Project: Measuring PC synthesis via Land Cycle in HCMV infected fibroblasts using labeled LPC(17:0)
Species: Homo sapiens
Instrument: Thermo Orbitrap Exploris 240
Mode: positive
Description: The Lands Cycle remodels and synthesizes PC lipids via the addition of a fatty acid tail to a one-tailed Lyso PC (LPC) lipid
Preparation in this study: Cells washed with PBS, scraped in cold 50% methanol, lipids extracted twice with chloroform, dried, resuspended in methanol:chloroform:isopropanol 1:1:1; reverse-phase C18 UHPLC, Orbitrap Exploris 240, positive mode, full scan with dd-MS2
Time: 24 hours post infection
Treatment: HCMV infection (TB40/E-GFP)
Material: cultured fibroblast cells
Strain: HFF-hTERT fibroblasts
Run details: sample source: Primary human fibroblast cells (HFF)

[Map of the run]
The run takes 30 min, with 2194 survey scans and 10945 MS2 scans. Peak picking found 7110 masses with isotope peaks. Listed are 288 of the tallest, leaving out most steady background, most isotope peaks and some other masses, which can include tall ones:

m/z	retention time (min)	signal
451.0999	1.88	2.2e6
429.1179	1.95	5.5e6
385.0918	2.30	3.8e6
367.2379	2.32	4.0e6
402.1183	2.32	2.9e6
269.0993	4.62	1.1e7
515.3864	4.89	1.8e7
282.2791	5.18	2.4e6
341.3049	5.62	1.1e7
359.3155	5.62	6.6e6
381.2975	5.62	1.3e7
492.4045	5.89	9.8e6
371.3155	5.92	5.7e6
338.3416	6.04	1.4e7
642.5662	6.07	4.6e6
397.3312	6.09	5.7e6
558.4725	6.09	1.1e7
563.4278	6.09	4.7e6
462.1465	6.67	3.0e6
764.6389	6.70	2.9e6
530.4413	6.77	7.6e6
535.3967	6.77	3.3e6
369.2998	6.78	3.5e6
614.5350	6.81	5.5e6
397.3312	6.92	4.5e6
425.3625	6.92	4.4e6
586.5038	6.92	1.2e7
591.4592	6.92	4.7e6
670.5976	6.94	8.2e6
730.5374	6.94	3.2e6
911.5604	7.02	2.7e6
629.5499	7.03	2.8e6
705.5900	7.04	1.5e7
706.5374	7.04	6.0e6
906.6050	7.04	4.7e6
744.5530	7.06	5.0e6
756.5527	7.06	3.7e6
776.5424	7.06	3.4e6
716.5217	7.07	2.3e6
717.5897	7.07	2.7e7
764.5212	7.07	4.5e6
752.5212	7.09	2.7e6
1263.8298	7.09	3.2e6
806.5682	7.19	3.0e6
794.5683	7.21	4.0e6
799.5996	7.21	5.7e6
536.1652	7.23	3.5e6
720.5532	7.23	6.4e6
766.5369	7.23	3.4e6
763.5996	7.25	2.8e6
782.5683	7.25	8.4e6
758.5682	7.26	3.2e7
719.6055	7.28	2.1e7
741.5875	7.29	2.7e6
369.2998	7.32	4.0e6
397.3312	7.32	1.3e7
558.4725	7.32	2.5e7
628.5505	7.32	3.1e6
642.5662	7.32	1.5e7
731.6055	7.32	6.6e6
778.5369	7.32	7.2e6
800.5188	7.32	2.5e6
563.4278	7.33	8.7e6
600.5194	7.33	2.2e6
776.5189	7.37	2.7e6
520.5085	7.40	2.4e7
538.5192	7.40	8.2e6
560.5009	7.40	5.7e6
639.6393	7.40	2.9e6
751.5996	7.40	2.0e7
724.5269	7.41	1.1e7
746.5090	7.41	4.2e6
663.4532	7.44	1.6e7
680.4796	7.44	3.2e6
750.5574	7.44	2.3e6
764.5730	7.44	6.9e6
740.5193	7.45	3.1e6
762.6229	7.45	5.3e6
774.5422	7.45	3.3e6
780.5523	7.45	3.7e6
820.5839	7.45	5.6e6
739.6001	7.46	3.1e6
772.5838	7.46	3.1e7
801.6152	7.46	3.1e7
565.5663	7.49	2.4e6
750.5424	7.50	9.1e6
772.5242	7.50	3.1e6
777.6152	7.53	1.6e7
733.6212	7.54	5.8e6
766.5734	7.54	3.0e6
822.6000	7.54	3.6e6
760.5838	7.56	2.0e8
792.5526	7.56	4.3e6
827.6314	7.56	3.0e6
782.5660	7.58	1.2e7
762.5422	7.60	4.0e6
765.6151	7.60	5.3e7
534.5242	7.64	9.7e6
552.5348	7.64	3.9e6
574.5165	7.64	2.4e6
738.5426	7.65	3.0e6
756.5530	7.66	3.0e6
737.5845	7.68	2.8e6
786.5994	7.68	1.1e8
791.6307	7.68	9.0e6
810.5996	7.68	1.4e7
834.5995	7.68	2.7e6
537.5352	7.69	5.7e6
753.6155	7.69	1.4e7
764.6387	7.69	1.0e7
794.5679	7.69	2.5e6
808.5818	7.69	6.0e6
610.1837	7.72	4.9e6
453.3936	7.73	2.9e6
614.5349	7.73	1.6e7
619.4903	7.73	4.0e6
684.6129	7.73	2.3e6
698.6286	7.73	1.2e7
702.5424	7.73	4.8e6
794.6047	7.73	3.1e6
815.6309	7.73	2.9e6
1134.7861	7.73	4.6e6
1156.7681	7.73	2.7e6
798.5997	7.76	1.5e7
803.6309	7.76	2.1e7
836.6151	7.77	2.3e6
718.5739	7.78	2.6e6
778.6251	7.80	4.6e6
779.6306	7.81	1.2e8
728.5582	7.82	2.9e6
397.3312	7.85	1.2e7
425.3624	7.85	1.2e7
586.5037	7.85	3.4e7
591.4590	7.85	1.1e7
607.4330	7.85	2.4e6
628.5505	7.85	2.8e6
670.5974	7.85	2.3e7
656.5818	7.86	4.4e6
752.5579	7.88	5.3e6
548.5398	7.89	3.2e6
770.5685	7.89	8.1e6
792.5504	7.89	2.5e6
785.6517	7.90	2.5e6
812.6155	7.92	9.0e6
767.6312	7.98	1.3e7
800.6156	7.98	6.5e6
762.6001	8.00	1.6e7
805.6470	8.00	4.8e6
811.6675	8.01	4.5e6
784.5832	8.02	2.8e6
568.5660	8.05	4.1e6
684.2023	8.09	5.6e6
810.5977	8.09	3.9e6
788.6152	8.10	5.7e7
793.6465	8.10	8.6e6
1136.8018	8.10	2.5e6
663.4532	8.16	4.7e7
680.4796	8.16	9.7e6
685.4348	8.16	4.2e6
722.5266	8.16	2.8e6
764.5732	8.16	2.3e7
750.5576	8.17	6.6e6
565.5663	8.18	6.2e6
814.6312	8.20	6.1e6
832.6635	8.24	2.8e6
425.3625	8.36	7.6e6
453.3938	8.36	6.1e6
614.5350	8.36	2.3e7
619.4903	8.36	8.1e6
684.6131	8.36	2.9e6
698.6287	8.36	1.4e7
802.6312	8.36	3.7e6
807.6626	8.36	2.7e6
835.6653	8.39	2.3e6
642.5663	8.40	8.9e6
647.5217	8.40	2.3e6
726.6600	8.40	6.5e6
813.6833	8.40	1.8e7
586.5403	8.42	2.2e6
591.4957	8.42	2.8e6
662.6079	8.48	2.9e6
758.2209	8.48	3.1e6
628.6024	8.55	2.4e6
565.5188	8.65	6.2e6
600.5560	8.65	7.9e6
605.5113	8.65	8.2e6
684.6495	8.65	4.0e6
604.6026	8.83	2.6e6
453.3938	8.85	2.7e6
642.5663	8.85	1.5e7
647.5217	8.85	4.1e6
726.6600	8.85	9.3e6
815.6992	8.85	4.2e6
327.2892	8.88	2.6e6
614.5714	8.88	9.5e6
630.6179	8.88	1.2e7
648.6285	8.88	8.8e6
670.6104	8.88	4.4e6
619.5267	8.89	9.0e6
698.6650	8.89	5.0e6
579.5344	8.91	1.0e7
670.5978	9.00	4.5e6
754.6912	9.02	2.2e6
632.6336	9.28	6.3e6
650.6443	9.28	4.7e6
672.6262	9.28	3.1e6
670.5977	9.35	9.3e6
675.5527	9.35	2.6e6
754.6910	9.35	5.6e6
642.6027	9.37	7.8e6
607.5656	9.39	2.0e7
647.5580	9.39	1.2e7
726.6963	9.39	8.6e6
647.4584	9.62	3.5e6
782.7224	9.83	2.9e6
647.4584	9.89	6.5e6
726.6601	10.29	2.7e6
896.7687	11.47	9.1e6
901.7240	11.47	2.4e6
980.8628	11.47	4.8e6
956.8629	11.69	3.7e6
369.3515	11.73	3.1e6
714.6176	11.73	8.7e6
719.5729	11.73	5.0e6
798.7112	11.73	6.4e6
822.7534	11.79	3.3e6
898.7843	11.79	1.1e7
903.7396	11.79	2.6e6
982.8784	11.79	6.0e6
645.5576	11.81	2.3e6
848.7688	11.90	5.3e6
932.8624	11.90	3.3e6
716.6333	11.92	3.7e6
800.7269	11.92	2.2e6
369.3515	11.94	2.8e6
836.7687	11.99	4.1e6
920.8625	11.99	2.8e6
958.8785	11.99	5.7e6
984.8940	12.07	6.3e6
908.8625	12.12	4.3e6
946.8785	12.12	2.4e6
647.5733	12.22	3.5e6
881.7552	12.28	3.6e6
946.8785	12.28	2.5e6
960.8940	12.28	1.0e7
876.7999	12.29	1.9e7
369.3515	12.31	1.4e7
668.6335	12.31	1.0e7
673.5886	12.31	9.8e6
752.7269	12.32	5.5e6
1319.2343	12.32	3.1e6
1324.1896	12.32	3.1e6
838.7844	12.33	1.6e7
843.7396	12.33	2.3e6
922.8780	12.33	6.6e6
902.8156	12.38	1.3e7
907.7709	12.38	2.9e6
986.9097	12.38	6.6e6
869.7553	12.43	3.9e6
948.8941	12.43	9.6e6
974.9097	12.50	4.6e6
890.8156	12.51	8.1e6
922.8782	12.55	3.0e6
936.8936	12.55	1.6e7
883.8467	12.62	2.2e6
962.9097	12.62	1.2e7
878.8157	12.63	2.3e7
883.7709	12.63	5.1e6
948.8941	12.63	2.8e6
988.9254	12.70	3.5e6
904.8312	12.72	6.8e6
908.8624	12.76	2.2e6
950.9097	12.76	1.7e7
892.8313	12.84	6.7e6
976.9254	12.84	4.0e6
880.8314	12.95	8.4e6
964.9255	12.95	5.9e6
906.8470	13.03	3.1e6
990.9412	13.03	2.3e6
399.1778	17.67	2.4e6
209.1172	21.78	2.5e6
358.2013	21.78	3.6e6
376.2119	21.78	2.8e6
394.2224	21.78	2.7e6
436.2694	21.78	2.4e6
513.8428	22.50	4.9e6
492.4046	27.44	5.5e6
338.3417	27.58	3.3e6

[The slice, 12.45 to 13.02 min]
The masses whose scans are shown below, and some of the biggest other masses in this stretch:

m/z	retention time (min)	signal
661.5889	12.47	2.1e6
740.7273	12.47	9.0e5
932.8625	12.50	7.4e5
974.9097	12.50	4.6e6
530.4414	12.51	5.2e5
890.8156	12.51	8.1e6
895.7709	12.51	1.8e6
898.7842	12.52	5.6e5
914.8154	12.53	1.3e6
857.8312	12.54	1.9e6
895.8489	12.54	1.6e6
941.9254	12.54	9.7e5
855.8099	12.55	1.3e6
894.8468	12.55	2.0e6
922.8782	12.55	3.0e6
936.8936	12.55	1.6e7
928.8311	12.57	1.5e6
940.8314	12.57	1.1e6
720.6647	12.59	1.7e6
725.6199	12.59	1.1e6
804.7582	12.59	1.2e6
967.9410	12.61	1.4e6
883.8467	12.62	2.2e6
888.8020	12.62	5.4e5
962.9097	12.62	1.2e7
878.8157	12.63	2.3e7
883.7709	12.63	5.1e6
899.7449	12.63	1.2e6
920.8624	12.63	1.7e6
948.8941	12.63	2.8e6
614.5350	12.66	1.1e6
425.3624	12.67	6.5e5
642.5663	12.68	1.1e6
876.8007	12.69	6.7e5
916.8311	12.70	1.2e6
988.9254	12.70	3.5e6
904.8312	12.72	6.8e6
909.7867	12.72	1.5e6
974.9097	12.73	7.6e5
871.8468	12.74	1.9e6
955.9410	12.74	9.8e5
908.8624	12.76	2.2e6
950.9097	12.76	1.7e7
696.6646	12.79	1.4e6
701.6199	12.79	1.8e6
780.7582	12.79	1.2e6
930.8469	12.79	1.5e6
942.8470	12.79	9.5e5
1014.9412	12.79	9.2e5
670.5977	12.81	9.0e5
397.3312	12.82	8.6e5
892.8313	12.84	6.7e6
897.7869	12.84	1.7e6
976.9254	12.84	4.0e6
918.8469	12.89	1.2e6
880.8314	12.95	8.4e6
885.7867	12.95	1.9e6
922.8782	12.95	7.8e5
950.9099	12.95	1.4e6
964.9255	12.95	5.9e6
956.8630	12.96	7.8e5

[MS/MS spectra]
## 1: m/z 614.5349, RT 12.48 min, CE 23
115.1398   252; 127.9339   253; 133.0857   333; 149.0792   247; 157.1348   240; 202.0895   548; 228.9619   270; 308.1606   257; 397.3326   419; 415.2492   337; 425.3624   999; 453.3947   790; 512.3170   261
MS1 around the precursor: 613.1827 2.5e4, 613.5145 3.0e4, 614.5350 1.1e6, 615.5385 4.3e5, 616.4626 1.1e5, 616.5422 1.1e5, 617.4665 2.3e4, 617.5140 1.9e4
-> Ion formula C36H72NO6+; adduct and structure open. This scan alone may not settle the call.

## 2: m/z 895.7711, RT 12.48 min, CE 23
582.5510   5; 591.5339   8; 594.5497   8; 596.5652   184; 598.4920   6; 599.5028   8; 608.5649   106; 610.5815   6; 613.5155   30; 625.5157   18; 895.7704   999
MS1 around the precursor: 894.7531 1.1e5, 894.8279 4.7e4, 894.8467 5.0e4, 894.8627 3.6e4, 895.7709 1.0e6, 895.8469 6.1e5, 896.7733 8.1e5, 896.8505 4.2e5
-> Best ion formula, uncertain: C56H104NaO6+.

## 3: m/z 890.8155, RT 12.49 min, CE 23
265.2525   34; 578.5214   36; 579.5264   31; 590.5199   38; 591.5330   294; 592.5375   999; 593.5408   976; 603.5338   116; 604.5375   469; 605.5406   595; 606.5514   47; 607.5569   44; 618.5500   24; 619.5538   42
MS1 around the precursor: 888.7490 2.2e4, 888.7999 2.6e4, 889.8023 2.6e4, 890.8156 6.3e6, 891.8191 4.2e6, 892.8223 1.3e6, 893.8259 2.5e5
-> [M+NH4]+ of TG 53:2, C56H104O6 (rule-based lipid annotation).
Peak formulas, by exact mass:
591.5330 = C38H71O4+
603.5338 = C39H71O4+

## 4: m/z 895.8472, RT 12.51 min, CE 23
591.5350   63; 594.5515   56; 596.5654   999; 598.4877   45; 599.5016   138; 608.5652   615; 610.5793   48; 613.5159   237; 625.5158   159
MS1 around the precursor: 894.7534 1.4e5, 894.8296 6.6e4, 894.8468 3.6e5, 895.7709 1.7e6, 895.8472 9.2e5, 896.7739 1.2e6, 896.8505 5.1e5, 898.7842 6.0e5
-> Best ion formula, uncertain: C56H112NO6+. What was isolated is the M+1 isotope of that ion. The spectrum may be mixed.

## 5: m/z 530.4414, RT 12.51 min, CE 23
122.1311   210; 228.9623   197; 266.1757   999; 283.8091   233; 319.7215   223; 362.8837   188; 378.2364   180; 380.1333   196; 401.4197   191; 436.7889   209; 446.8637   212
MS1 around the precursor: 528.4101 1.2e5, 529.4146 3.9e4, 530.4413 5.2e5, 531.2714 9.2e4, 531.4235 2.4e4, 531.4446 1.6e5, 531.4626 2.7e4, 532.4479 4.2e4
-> Best ion formula, uncertain: C30H60NO6+. Much of the strong signal is not assigned to this ion.

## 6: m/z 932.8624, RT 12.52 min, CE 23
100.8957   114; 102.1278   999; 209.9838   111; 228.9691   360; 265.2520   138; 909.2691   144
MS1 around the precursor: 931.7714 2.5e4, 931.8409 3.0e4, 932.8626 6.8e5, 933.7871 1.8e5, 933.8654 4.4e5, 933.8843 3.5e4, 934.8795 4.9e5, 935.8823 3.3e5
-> Best ion formula, uncertain: C59H114NO6+. Confidence 0.82. Likely class: Glycerolipids.
Peak formulas, by exact mass:
265.2520 = C18H33O+

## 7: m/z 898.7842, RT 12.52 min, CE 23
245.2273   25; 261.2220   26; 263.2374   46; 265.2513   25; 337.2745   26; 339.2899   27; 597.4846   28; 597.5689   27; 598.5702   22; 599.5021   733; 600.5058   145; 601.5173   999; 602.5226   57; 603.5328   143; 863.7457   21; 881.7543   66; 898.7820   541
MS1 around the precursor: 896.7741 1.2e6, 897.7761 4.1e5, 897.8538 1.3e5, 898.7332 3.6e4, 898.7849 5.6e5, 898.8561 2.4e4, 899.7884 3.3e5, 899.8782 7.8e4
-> Lipid: TG 54:5 (C57H100O6, [M+NH4]+).
Peak formulas, by exact mass:
263.2374 = C18H31O+
599.5021 = C39H67O4+
601.5173 = C39H69O4+
603.5328 = C39H71O4+
898.7820 = precursor

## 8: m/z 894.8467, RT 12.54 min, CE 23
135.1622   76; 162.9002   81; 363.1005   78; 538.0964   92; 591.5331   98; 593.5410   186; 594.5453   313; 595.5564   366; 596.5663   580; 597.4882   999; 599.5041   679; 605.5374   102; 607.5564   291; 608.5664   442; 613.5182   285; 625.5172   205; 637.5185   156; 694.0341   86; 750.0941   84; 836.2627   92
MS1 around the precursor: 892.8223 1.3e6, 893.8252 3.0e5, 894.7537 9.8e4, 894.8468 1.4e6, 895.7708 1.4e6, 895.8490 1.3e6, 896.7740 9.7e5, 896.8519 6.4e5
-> Ion formula C56H112NO6+; adduct and structure open. Much of the strong signal is not assigned to this ion.

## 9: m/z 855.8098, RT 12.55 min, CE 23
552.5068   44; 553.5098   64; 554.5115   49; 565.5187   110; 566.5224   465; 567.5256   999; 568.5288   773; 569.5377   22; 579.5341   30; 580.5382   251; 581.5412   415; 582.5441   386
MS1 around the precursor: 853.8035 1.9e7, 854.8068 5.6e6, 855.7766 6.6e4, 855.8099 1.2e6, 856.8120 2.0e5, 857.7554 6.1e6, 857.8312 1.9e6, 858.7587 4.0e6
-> Best ion formula, uncertain: C52H107N2O6+. Another ion of the same compound would help confirm this.

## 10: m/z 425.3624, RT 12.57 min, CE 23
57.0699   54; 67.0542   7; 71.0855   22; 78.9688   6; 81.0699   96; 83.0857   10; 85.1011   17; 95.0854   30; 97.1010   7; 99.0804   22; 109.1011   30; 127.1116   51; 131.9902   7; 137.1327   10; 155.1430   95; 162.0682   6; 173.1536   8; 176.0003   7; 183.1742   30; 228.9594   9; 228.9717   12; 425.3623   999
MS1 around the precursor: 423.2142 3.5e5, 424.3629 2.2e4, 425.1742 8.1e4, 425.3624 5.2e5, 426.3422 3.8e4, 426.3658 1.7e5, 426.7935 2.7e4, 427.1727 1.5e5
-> Ion formula C26H49O4+; adduct and structure open. Confidence 1.00.
Peak formulas, by exact mass:
57.0699 = C4H9+
67.0542 = C5H7+
71.0855 = C5H11+
81.0699 = C6H9+
83.0857 = C6H11+
85.1011 = C6H13+
95.0854 = C7H11+
97.1010 = C7H13+
99.0804 = C6H11O+
109.1011 = C8H13+
127.1116 = C8H15O+
137.1327 = C10H17+
155.1430 = C10H19O+
173.1536 = C10H21O2+
183.1742 = C12H23O+
425.3623 = precursor

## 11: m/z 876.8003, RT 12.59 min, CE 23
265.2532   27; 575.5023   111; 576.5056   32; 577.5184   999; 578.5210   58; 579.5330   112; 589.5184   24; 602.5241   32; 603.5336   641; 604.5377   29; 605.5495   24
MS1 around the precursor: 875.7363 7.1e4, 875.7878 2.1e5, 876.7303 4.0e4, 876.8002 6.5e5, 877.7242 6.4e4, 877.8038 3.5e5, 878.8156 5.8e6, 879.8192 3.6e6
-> Lipid: TG 52:2 (C55H102O6, [M+NH4]+). Sum composition; the individual chains are not resolved.
Peak formulas, by exact mass:
575.5023 = C37H67O4+
577.5184 = C37H69O4+
579.5330 = C37H71O4+
603.5336 = C39H71O4+

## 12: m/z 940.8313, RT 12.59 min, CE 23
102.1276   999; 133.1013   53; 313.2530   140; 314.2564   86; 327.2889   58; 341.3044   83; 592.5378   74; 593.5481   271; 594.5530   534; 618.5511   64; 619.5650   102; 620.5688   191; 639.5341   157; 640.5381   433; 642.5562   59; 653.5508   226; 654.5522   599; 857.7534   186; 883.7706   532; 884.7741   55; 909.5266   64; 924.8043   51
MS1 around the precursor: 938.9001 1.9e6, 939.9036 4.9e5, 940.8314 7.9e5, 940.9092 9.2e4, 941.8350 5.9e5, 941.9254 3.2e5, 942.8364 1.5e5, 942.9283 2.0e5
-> Ion formula C60H110NO6+; adduct and structure open.

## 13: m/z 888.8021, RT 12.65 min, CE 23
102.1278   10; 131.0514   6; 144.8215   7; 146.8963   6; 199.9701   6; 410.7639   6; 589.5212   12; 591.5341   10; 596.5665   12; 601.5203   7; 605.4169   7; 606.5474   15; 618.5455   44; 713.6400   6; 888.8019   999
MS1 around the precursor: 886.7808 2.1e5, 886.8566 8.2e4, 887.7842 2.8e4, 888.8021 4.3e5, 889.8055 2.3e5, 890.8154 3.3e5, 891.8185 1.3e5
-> Level 4: C56H106NO6+.
Peak formulas, by exact mass:
102.1278 = C6H16N+
591.5341 = C38H71O4+
601.5203 = C39H69O4+
606.5474 = C38H72NO4+
618.5455 = C39H72NO4+
888.8019 = precursor

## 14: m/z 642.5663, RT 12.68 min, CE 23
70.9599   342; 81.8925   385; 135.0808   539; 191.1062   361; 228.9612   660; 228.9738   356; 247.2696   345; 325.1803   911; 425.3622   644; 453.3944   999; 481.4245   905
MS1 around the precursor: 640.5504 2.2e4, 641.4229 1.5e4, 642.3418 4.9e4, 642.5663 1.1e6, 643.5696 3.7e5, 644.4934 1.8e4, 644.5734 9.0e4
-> Best ion formula, uncertain: C38H76NO6+.
Peak formulas, by exact mass:
135.0808 = C9H11O+
191.1062 = C12H15O2+
425.3622 = C26H49O4+
453.3944 = C28H53O4+
481.4245 = C30H57O4+

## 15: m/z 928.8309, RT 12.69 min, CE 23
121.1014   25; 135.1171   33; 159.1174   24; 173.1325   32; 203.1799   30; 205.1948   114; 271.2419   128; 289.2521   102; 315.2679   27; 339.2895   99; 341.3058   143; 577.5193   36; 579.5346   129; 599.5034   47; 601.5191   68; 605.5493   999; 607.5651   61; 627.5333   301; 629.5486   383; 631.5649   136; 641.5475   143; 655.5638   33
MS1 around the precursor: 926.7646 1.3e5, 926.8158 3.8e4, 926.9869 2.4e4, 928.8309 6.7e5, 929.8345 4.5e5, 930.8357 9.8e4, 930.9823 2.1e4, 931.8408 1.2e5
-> [M+NH4]+ of TG 56:4, C59H106O6 (rule-based lipid annotation).
Peak formulas, by exact mass:
205.1948 = C15H25+
271.2419 = C20H31+
289.2521 = C20H33O+
339.2895 = C21H39O3+
341.3058 = C21H41O3+
579.5346 = C37H71O4+
599.5034 = C39H67O4+
601.5191 = C39H69O4+
605.5493 = C39H73O4+
607.5651 = C39H75O4+
627.5333 = C41H71O4+
629.5486 = C41H73O4+
631.5649 = C41H75O4+

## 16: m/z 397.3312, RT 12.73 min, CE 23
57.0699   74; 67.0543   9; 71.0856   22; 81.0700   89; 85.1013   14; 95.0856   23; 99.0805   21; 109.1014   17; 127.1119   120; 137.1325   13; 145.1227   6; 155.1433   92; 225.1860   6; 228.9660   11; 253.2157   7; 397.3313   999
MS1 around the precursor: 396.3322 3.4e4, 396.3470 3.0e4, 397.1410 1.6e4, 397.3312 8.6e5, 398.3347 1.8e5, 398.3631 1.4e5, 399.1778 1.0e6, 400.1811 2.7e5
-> Ion formula C24H45O4+; adduct and structure open. Confidence 0.99. Likely class: Fatty Acyls. Possibly formed in the source.
Peak formulas, by exact mass:
57.0699 = C4H9+
67.0543 = C5H7+
71.0856 = C5H11+
81.0700 = C6H9+
85.1013 = C6H13+
95.0856 = C7H11+
99.0805 = C6H11O+
109.1014 = C8H13+
127.1119 = C8H15O+
137.1325 = C10H17+
145.1227 = C8H17O2+
155.1433 = C10H19O+
253.2157 = C16H29O2+
397.3313 = precursor

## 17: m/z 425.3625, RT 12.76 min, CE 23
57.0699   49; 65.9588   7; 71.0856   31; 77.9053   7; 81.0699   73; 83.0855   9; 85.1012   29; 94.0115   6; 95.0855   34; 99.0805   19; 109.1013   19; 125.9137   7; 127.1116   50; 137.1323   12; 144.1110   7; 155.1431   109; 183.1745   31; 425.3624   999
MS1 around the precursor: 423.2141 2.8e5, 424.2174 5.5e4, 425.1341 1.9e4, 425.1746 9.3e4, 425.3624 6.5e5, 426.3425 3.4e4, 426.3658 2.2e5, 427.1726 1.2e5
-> Ion formula C26H49O4+; adduct and structure open. Possibly formed in the source. Confidence 1.00.
Peak formulas, by exact mass:
57.0699 = C4H9+
71.0856 = C5H11+
81.0699 = C6H9+
83.0855 = C6H11+
85.1012 = C6H13+
95.0855 = C7H11+
99.0805 = C6H11O+
109.1013 = C8H13+
127.1116 = C8H15O+
137.1323 = C10H17+
155.1431 = C10H19O+
183.1745 = C12H23O+
425.3624 = precursor

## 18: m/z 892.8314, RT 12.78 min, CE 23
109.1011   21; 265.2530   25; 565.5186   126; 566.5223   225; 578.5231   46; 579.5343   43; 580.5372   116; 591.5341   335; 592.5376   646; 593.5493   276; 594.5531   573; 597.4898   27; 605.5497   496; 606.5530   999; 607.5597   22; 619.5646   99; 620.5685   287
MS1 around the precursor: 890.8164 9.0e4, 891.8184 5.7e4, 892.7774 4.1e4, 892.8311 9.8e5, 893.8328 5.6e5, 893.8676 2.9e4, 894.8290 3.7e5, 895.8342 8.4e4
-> [M+NH4]+ of TG 53:1, C56H106O6 (rule-based lipid annotation).
Peak formulas, by exact mass:
565.5186 = C36H69O4+
579.5343 = C37H71O4+
591.5341 = C38H71O4+
593.5493 = C38H73O4+
605.5497 = C39H73O4+
619.5646 = C40H75O4+

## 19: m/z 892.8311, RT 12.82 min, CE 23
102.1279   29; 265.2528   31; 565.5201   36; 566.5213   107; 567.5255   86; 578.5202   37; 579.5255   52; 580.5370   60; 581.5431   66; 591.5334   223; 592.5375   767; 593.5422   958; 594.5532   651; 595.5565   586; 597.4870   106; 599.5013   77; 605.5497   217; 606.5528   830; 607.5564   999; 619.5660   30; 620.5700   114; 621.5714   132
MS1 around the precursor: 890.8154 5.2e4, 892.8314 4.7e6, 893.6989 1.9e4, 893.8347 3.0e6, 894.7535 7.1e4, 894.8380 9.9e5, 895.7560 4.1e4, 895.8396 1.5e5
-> Lipid: TG 53:1 (C56H106O6, [M+NH4]+).
Peak formulas, by exact mass:
591.5334 = C38H71O4+
605.5497 = C39H73O4+

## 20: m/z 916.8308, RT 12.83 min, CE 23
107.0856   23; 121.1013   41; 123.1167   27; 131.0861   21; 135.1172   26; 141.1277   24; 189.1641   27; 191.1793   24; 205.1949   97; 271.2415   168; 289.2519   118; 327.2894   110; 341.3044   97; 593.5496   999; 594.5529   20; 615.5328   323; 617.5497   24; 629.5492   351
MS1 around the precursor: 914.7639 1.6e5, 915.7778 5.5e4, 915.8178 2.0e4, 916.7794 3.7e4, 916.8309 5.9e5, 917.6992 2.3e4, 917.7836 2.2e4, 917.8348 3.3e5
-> Lipid: TG 55:3 (C58H106O6, [M+NH4]+).
Peak formulas, by exact mass:
121.1013 = C9H13+
205.1949 = C15H25+
271.2415 = C20H31+
289.2519 = C20H33O+
327.2894 = C20H39O3+
341.3044 = C21H41O3+
593.5496 = C38H73O4+
615.5328 = C40H71O4+
629.5492 = C41H73O4+

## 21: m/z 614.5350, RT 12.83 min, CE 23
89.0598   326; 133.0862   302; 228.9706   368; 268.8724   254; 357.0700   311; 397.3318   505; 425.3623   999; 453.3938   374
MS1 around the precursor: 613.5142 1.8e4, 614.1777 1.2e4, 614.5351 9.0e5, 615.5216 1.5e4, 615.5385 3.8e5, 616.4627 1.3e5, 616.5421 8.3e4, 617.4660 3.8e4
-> Best ion formula, uncertain: C36H72NO6+.
Peak formulas, by exact mass:
397.3318 = C24H45O4+
425.3623 = C26H49O4+
453.3938 = C28H53O4+

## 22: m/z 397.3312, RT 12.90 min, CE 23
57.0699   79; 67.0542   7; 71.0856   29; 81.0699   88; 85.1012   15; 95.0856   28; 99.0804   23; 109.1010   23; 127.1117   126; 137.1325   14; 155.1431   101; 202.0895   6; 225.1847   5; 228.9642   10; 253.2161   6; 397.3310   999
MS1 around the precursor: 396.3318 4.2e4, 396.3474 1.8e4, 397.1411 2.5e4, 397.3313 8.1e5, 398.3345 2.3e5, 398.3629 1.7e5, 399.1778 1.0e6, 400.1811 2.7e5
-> Ion formula C24H45O4+; adduct and structure open. Confidence 0.99. Likely class: Fatty Acyls. Possibly formed in the source.
Peak formulas, by exact mass:
57.0699 = C4H9+
67.0542 = C5H7+
71.0856 = C5H11+
81.0699 = C6H9+
85.1012 = C6H13+
95.0856 = C7H11+
99.0804 = C6H11O+
109.1010 = C8H13+
127.1117 = C8H15O+
137.1325 = C10H17+
155.1431 = C10H19O+
225.1847 = C14H25O2+
253.2161 = C16H29O2+
397.3310 = precursor

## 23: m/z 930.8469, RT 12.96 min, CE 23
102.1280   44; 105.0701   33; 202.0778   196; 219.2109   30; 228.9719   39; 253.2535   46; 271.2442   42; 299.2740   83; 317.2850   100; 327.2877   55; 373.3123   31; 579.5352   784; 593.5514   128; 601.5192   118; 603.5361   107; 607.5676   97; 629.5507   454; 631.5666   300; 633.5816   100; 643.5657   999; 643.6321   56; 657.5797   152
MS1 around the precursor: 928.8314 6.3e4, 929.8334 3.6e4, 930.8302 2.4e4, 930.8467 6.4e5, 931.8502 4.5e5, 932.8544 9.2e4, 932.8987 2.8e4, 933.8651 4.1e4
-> triacylglycerol; TG 56:3; C59H108O6; [M+NH4]+.
Peak formulas, by exact mass:
102.1280 = C6H16N+
202.0778 = C16H10+•
253.2535 = C17H33O+
299.2740 = C22H35+
579.5352 = C37H71O4+
593.5514 = C38H73O4+
601.5192 = C39H69O4+
603.5361 = C39H71O4+
607.5676 = C39H75O4+
629.5507 = C41H73O4+
631.5666 = C41H75O4+
633.5816 = C41H77O4+
643.5657 = C42H75O4+
657.5797 = C43H77O4+

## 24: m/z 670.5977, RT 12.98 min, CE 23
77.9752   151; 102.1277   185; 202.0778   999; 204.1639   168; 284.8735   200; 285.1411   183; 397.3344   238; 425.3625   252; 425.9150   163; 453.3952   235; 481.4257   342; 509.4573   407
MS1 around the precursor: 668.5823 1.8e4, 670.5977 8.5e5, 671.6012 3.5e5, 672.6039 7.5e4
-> Ion formula C40H80NO6+; adduct and structure open.

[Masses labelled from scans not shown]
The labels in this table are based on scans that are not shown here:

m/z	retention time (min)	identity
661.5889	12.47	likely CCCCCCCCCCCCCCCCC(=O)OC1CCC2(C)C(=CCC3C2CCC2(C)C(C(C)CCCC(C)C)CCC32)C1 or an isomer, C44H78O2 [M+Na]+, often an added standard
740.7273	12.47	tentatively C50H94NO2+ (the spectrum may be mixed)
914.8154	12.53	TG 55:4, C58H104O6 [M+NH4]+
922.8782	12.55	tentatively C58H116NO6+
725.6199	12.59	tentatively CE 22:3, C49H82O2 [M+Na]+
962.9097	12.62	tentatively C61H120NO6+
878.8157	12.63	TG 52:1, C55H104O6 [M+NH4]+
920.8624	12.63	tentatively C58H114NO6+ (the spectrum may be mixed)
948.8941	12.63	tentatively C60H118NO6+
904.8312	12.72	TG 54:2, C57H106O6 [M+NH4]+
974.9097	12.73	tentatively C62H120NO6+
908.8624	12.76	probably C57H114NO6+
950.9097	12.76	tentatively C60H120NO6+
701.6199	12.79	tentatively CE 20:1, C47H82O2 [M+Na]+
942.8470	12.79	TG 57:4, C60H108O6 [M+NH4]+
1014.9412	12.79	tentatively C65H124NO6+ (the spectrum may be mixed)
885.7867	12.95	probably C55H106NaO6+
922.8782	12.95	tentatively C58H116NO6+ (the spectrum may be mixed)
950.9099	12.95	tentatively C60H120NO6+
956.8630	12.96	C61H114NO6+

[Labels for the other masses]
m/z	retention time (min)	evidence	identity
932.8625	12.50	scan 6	tentatively C59H114NO6+
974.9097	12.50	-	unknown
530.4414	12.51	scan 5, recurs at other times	tentatively C30H60NO6+ (the spectrum may be mixed) (perhaps background, or a peak's tail)
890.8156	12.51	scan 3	TG 53:2, C56H104O6 [M+NH4]+
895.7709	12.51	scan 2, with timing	probably [M+Na]+ of the molecule that gives 890.8156 (TG 53:2)
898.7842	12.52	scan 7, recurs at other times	TG 54:5, C57H100O6 [M+NH4]+ (perhaps background, or a peak's tail)
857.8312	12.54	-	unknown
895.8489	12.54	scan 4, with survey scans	probably an isotope peak of 894.8468
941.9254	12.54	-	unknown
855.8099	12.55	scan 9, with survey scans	probably an isotope peak of 852.8000, and not the ion that its scan alone suggests
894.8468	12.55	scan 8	probably C56H112NO6+ (the spectrum may be mixed)
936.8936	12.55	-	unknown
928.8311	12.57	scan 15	TG 56:4, C59H106O6 [M+NH4]+
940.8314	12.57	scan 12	probably C60H110NO6+
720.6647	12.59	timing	probably [M+NH4]+ of the molecule that gives 725.6199 (tentatively CE 22:3)
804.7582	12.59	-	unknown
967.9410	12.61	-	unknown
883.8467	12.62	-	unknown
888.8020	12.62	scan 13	C56H106NO6+
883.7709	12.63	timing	probably [M+Na]+ of the molecule that gives 878.8157 (TG 52:1)
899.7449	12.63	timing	probably [M+K]+ of the molecule that gives 878.8157 (TG 52:1)
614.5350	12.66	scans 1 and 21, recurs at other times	probably C36H72NO6+ (perhaps background, or a peak's tail)
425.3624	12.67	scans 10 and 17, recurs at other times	C26H49O4+ (perhaps background, or a peak's tail)
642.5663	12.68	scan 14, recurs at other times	tentatively C38H76NO6+ (perhaps background, or a peak's tail)
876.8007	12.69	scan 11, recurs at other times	TG 52:2, C55H102O6 [M+NH4]+ (perhaps background, or a peak's tail)
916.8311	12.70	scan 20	TG 55:3, C58H106O6 [M+NH4]+
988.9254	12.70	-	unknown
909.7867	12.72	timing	probably [M+Na]+ of the molecule that gives 904.8312 (TG 54:2)
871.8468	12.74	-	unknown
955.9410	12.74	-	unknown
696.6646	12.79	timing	probably [M+NH4]+ of the molecule that gives 701.6199 (tentatively CE 20:1)
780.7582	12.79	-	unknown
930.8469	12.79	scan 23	TG 56:3, C59H108O6 [M+NH4]+
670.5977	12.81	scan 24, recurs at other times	probably C40H80NO6+ (perhaps background, or a peak's tail)
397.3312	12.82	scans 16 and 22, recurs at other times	C24H45O4+ (perhaps background, or a peak's tail)
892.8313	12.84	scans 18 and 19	TG 53:1, C56H106O6 [M+NH4]+
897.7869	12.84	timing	probably [M+Na]+ of the molecule that gives 892.8313 (TG 53:1)
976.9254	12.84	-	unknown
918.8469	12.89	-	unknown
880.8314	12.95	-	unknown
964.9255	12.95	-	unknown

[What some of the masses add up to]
- At 12.51 min, 2 masses probably come from one molecule, TG 53:2 (C56H104O6): 890.8156 [M+NH4]+ and 895.7709 [M+Na]+.
- At 12.59 min, 2 masses probably come from one molecule, tentatively CE 22:3 (C49H82O2): 725.6199 [M+Na]+ and 720.6647 [M+NH4]+.
- At 12.63 min, 3 masses probably come from one molecule, TG 52:1 (C55H104O6): 878.8157 [M+NH4]+, 883.7709 [M+Na]+ and 899.7449 [M+K]+.
- At 12.72 min, 2 masses probably come from one molecule, TG 54:2 (C57H106O6): 904.8312 [M+NH4]+ and 909.7867 [M+Na]+.
- At 12.79 min, 2 masses probably come from one molecule, tentatively CE 20:1 (C47H82O2): 701.6199 [M+Na]+ and 696.6646 [M+NH4]+.
- At 12.84 min, 2 masses probably come from one molecule, TG 53:1 (C56H106O6): 892.8313 [M+NH4]+ and 897.7869 [M+Na]+.